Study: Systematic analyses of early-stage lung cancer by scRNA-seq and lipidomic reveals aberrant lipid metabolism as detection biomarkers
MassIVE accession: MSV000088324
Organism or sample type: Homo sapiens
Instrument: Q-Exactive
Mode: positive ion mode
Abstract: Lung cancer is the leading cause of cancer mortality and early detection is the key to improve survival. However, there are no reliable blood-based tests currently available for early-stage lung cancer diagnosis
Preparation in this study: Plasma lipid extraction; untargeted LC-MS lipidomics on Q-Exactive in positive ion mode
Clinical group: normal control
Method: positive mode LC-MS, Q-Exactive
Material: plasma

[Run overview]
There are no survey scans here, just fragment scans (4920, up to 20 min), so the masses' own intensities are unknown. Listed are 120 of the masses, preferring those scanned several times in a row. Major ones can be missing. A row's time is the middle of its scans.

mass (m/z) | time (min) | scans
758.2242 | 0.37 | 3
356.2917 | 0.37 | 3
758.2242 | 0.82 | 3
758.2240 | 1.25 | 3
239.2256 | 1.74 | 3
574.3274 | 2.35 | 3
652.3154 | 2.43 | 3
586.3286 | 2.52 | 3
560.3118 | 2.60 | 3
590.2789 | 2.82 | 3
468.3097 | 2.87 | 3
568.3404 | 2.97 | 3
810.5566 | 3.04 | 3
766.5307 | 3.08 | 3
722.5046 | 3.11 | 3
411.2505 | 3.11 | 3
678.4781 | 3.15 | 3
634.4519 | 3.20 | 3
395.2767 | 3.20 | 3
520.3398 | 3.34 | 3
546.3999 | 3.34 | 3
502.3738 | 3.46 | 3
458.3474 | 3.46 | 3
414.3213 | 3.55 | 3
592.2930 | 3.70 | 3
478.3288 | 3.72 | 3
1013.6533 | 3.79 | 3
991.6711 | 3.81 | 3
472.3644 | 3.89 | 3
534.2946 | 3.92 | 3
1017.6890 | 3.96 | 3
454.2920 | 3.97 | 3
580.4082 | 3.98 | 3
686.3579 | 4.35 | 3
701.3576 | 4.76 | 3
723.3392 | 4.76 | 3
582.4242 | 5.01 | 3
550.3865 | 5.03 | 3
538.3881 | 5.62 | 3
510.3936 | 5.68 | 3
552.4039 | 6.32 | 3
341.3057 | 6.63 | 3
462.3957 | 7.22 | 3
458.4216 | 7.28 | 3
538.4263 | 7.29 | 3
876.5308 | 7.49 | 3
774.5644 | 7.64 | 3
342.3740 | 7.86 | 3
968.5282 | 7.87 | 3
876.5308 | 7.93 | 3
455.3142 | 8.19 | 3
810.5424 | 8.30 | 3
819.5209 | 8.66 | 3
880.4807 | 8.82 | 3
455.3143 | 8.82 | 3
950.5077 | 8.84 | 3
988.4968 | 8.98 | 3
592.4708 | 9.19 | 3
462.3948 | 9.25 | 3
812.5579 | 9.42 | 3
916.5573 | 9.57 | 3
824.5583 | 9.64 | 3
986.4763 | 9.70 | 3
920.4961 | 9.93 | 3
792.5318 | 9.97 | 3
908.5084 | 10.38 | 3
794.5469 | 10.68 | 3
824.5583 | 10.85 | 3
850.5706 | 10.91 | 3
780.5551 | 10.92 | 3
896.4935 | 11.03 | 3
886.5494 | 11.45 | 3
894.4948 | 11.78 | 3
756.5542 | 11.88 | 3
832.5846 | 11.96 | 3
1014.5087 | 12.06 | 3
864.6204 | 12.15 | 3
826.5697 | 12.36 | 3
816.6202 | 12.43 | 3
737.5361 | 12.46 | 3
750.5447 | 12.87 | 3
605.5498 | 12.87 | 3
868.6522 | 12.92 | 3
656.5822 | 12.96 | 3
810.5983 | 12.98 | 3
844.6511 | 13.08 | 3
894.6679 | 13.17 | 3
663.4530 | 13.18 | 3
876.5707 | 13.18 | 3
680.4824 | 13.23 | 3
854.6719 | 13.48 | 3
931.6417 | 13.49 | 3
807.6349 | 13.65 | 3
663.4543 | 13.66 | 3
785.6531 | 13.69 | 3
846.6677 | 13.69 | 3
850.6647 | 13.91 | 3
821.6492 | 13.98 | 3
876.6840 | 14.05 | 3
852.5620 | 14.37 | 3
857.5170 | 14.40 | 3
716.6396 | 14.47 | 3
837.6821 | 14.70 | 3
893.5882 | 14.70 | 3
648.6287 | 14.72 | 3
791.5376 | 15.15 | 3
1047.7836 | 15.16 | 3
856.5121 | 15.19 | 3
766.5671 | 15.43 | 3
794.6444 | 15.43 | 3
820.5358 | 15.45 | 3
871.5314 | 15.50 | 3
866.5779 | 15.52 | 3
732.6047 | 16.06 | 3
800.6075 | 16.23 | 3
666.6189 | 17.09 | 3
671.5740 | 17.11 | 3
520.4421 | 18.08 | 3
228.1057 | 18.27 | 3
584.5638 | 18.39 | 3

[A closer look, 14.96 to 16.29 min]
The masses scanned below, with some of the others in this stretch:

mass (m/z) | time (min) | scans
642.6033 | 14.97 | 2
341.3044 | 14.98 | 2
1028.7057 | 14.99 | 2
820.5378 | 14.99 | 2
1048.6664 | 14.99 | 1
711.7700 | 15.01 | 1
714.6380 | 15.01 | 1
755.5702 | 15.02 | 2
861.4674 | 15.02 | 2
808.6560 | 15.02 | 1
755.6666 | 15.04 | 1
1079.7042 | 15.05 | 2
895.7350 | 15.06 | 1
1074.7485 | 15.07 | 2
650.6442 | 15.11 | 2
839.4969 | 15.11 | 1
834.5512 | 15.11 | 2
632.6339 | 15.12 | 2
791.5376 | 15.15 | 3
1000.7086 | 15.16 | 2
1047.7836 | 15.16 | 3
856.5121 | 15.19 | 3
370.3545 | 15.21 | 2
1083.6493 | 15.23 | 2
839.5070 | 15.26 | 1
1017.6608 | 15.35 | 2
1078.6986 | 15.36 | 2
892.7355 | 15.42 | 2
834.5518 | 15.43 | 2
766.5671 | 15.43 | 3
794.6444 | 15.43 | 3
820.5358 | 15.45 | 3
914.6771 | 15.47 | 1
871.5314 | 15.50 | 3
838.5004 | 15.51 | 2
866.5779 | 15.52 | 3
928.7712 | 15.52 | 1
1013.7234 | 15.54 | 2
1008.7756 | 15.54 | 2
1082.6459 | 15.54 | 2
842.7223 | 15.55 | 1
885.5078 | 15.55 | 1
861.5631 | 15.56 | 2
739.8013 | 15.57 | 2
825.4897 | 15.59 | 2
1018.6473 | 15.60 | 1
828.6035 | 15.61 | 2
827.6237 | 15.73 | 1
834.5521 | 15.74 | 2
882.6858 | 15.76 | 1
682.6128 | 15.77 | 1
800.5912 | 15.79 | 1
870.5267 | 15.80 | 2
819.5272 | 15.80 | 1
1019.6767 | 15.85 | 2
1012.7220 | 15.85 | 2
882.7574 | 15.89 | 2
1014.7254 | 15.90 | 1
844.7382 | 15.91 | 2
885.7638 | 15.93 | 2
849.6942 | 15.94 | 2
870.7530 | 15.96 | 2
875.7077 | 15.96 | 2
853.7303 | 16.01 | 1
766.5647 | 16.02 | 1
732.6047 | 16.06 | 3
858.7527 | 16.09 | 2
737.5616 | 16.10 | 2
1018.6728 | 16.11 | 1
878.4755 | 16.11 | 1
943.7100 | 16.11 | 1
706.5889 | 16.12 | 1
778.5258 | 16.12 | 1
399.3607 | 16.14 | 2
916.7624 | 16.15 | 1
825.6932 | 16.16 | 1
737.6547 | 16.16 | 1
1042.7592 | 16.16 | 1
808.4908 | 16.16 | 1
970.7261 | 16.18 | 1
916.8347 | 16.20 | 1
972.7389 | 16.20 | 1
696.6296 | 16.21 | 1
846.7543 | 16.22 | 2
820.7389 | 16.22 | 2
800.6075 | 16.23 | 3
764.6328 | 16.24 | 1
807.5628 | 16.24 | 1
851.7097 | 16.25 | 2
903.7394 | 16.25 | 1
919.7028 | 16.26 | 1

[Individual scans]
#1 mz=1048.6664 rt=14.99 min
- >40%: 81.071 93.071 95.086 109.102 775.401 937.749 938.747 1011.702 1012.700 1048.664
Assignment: Losses from the precursor: HCl to 1012.700. By mass alone: 95.086 C7H11+, 93.071 C7H9+, 81.071 C6H9+.

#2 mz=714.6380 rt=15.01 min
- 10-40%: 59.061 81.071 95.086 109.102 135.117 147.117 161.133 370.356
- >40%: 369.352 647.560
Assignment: Tentative composition C46H84NO4+. (p = 0.76).
Peak assignments: 369.352 C27H45+ | 161.133 C12H17+ | 147.117 C11H15+ | 135.117 C10H15+ | 109.102 C8H13+ | 95.086 C7H11+ | 81.071 C6H9+

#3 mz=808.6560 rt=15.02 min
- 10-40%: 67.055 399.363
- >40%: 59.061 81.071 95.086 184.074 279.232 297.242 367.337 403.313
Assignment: By mass alone: 95.086 C7H11+, 81.071 C6H9+, 67.055 C5H7+, 59.061 C2H7N2+.

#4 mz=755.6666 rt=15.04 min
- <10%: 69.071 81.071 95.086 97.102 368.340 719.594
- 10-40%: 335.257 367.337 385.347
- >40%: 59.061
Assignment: By mass alone: 97.102 C7H13+, 95.086 C7H11+, 81.071 C6H9+, 69.071 C5H9+, 59.061 C2H7N2+.

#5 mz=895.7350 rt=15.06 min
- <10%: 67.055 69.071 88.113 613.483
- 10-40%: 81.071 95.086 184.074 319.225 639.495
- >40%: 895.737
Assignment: By mass alone: 88.113 C5H14N+, 81.071 C6H9+, 69.071 C5H9+, 67.055 C5H7+.

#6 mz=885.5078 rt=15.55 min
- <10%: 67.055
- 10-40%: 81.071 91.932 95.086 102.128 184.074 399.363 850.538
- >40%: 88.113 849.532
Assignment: Losses from the precursor: HCl to 849.532. By mass alone: 102.128 C6H16N+, 88.113 C5H14N+, 81.071 C6H9+.

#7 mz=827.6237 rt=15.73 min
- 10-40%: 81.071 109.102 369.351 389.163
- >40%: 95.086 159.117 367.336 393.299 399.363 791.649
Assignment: Tentative composition C46H88N2O8P+. Another ion of the same compound would help confirm this. (p = 0.58).
Peak assignments: 159.117 C12H15+ | 109.102 C8H13+ | 95.086 C7H11+ | 81.071 C6H9+

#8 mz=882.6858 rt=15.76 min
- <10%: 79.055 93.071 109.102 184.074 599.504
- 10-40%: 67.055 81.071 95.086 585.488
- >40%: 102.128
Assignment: By mass alone: 109.102 C8H13+, 102.128 C6H16N+, 95.086 C7H11+, 93.071 C7H9+, 81.071 C6H9+, 79.055 C6H7+, 67.055 C5H7+.

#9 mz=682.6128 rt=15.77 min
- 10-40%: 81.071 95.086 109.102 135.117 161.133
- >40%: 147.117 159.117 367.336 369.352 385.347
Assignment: Tentative composition C45H80NO3+. (p = 0.90). Likely class: Steroids and steroid derivatives.
Peak assignments: 385.347 C27H45O+ | 369.352 C27H45+ | 367.336 C27H43+ | 161.133 C12H17+ | 159.117 C12H15+ | 147.117 C11H15+ | 135.117 C10H15+ | 109.102 C8H13+ | 95.086 C7H11+ | 81.071 C6H9+

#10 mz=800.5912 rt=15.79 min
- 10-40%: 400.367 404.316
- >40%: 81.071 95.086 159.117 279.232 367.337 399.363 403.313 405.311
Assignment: By mass alone: 95.086 C7H11+, 81.071 C6H9+.

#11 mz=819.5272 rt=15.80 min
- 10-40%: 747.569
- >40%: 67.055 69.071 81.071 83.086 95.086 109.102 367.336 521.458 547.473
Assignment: By mass alone: 95.086 C7H11+, 83.086 C6H11+, 81.071 C6H9+, 69.071 C5H9+, 67.055 C5H7+.

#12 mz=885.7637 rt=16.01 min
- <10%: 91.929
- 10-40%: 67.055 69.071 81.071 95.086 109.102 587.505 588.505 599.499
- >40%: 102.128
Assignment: Tentative composition C55H101N2O6+. Another ion of the same compound would help confirm this. (p = 0.74).
Peak assignments: 599.499 C34H67N2O6+ | 588.505 C37H66NO4+ | 109.102 C8H13+ | 102.128 C6H16N+ | 95.086 C7H11+ | 81.071 C6H9+ | 69.071 C5H9+ | 67.055 C5H7+

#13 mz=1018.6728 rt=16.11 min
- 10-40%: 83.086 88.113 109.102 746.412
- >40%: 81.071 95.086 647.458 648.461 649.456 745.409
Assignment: By mass alone: 95.086 C7H11+, 88.113 C5H14N+, 83.086 C6H11+, 81.071 C6H9+.

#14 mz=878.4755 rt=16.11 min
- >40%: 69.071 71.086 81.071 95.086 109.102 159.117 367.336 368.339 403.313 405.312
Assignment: By mass alone: 95.086 C7H11+, 81.071 C6H9+, 71.086 C5H11+, 69.071 C5H9+.

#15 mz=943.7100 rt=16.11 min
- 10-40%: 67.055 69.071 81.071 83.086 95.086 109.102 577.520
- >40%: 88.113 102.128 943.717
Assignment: Composition C59H100KO6+; not identified further. (p = 0.98). Likely class: Glycerolipids. Another ion of the same compound would help confirm this.
Peak assignments: 943.717 C59H100KO6+ (precursor) | 109.102 C8H13+ | 95.086 C7H11+ | 83.086 C6H11+ | 81.071 C6H9+ | 69.071 C5H9+ | 67.055 C5H7+

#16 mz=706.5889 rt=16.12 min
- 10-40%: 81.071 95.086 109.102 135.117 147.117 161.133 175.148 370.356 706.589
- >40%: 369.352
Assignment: By mass alone: 95.086 C7H11+, 81.071 C6H9+.

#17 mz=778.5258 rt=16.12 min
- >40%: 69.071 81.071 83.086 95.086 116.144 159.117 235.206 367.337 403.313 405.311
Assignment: By mass alone: 116.144 C7H18N+, 95.086 C7H11+, 83.086 C6H11+, 81.071 C6H9+, 69.071 C5H9+.

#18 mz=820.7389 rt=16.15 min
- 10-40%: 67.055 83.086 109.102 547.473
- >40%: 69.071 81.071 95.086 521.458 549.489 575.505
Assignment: [M+NH4]+ of TG 48:2, C51H94O6 (rule-based lipid annotation).
Peak assignments: 575.505 C37H67O4+ | 549.489 C35H65O4+ | 547.473 C35H63O4+ | 521.458 C33H61O4+ | 109.102 C8H13+ | 95.086 C7H11+ | 83.086 C6H11+ | 81.071 C6H9+ | 69.071 C5H9+ | 67.055 C5H7+

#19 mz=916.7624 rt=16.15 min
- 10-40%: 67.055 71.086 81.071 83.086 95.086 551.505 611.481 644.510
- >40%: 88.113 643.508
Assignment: By mass alone: 95.086 C7H11+, 88.113 C5H14N+, 83.086 C6H11+, 81.071 C6H9+, 71.086 C5H11+, 67.055 C5H7+.

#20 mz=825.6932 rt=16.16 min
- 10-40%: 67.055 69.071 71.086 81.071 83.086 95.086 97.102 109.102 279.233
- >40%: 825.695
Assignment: Comes out with scan 18, and together they fit one molecule, C51H94O6, as [M+NH4]+ there and [M+Na]+ here. Going by this scan only: By mass alone: 109.102 C8H13+, 97.102 C7H13+, 95.086 C7H11+, 83.086 C6H11+, 81.071 C6H9+, 71.086 C5H11+, 69.071 C5H9+, 67.055 C5H7+.

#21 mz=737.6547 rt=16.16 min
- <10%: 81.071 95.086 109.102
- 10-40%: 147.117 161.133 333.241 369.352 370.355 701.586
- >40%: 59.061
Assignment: Tentative composition C48H85N2O3+. Another ion of the same compound would help confirm this. (p = 0.52).
Peak assignments: 161.133 C12H17+ | 147.117 C11H15+ | 109.102 C8H13+ | 95.086 C7H11+ | 81.071 C6H9+ | 59.061 C2H7N2+

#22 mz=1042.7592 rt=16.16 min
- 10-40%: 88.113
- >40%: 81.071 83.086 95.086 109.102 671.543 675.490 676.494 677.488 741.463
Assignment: By mass alone: 95.086 C7H11+, 88.113 C5H14N+, 83.086 C6H11+, 81.071 C6H9+.

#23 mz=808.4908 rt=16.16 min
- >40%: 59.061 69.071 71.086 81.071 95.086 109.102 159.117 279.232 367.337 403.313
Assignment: By mass alone: 95.086 C7H11+, 81.071 C6H9+, 71.086 C5H11+, 69.071 C5H9+, 59.061 C2H7N2+.

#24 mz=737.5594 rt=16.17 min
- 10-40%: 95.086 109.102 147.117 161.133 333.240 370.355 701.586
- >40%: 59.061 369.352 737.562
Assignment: Losses from the precursor: HCl to 701.586. By mass alone: 95.086 C7H11+, 59.061 C2H7N2+.

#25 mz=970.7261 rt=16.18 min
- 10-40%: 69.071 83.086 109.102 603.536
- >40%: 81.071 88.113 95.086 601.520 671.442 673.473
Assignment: By mass alone: 95.086 C7H11+, 88.113 C5H14N+, 83.086 C6H11+, 81.071 C6H9+, 69.071 C5H9+.

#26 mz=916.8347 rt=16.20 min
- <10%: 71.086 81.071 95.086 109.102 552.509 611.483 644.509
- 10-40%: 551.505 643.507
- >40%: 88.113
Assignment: By mass alone: 95.086 C7H11+, 88.113 C5H14N+, 81.071 C6H9+.

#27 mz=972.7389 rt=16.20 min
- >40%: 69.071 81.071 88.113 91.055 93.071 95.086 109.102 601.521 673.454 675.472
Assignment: Tentative composition C60H103KNO6+. Another ion of the same compound would help confirm this. (p = 0.89).
Peak assignments: 601.521 C39H69O4+ | 109.102 C8H13+ | 95.086 C7H11+ | 93.071 C7H9+ | 91.055 C7H7+ | 88.113 C5H14N+ | 81.071 C6H9+ | 69.071 C5H9+

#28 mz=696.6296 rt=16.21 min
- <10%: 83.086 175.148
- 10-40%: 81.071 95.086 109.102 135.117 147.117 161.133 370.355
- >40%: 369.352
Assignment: Ion C46H82NO3+, likely [M+NH4]+ of C46H78O3; structure open. (p = 0.73).
Peak assignments: 369.352 C27H45+ | 175.148 C13H19+ | 161.133 C12H17+ | 147.117 C11H15+ | 135.117 C10H15+ | 109.102 C8H13+ | 95.086 C7H11+ | 83.086 C6H11+ | 81.071 C6H9+

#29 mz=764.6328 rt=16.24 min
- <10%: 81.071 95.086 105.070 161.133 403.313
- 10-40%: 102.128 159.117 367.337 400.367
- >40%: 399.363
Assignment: By mass alone: 102.128 C6H16N+, 95.086 C7H11+, 81.071 C6H9+.

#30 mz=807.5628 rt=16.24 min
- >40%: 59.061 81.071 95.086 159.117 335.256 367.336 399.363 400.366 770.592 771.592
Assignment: Losses from the precursor: HCl to 771.592. By mass alone: 95.086 C7H11+, 81.071 C6H9+, 59.061 C2H7N2+.

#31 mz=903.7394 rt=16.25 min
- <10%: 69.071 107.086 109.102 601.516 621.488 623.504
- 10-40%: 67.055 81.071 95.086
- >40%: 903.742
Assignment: Ion C57H100NaO6+, likely [M+Na]+ of C57H100O6; structure open. (p = 0.70).
Peak assignments: 903.742 C57H100NaO6+ (precursor) | 601.516 C37H70NaO4+ | 109.102 C8H13+ | 107.086 C8H11+ | 95.086 C7H11+ | 81.071 C6H9+ | 69.071 C5H9+ | 67.055 C5H7+

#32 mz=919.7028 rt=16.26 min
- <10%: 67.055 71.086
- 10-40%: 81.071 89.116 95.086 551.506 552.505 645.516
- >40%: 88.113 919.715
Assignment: By mass alone: 95.086 C7H11+, 88.113 C5H14N+, 81.071 C6H9+, 71.086 C5H11+, 67.055 C5H7+.

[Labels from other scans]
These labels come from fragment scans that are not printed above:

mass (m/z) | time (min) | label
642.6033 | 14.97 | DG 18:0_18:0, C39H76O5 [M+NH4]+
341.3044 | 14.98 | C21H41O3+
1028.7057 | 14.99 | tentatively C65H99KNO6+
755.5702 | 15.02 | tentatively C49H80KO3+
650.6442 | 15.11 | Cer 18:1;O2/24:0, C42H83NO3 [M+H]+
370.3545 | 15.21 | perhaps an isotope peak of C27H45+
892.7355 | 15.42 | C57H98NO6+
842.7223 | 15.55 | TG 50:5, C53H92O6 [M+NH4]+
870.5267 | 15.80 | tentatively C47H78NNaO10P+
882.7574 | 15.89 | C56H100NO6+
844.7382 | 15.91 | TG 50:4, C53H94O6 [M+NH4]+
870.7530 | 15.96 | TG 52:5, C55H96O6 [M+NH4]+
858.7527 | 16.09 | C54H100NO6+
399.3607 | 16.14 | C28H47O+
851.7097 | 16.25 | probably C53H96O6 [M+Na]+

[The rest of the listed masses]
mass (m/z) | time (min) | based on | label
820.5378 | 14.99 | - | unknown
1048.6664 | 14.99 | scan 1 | unknown
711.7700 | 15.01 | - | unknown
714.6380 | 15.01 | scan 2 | tentatively C46H84NO4+
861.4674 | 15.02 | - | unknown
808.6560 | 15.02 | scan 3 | unknown
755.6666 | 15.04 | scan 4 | unknown
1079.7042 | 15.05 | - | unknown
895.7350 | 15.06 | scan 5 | unknown
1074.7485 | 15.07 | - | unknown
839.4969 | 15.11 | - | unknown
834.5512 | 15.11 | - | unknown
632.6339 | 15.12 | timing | probably [M+H-H2O]+ of the molecule that gives 650.6442 (Cer 18:1;O2/24:0)
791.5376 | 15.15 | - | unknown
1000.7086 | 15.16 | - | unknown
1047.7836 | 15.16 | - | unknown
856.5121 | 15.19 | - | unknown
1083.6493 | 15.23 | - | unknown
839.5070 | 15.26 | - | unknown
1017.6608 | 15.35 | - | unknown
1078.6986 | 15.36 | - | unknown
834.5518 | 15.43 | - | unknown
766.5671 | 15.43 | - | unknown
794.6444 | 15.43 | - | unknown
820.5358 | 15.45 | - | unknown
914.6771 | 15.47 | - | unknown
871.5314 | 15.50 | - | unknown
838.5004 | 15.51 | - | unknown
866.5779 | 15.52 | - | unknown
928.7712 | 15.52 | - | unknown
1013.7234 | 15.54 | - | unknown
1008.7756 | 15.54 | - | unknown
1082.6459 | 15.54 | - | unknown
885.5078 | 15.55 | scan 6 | unknown
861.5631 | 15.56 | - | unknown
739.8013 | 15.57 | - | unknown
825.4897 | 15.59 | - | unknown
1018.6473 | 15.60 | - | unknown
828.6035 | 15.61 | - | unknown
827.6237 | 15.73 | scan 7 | tentatively C46H88N2O8P+
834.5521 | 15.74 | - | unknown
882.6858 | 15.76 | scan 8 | unknown
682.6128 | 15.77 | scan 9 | tentatively C45H80NO3+
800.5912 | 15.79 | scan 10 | unknown
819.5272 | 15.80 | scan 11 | unknown
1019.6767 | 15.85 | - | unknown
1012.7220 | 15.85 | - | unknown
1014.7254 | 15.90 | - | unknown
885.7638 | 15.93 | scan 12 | tentatively C55H101N2O6+
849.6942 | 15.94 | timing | probably [M+Na]+ of the molecule that gives 844.7382 (TG 50:4)
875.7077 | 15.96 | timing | probably [M+Na]+ of the molecule that gives 870.7530 (TG 52:5)
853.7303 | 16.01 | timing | probably [M+H]+ of the molecule that gives 870.7530 (TG 52:5)
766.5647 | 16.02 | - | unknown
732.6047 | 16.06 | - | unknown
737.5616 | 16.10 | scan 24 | unknown
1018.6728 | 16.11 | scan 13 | unknown
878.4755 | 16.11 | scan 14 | unknown
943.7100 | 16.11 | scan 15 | probably C59H100KO6+
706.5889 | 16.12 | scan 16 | unknown
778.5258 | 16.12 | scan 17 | unknown
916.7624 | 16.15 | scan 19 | unknown
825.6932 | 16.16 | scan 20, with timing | probably [M+Na]+ of the molecule that gives 820.7389 (TG 48:2)
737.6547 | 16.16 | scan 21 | tentatively C48H85N2O3+
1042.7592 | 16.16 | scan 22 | unknown
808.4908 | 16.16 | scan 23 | unknown
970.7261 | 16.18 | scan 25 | unknown
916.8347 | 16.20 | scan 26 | unknown
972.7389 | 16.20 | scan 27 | tentatively C60H103KNO6+
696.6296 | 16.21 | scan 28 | probably C46H78O3 [M+NH4]+
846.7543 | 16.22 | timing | probably [M+NH4]+ of the molecule that gives 851.7097 (C53H96O6)
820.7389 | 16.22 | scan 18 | TG 48:2, C51H94O6 [M+NH4]+
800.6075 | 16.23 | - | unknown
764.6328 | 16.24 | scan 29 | unknown
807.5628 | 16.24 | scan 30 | unknown
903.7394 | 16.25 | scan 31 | probably C57H100O6 [M+Na]+
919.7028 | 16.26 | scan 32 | unknown

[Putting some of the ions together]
- At 15.11 min, 2 masses probably come from one molecule, Cer 18:1;O2/24:0 (C42H83NO3): 650.6442 [M+H]+ and 632.6339 [M+H-H2O]+.
- At 15.91 min, 2 masses probably come from one molecule, TG 50:4 (C53H94O6): 844.7382 [M+NH4]+ and 849.6942 [M+Na]+.
- At 15.96 min, 3 masses probably come from one molecule, TG 52:5 (C55H96O6): 870.7530 [M+NH4]+, 853.7303 [M+H]+ and 875.7077 [M+Na]+.
- At 16.22 min, 2 masses probably come from one molecule, TG 48:2 (C51H94O6): 820.7389 [M+NH4]+ and 825.6932 [M+Na]+.
- At 16.25 min, 2 masses probably come from one molecule, C53H96O6: 851.7097 [M+Na]+ and 846.7543 [M+NH4]+.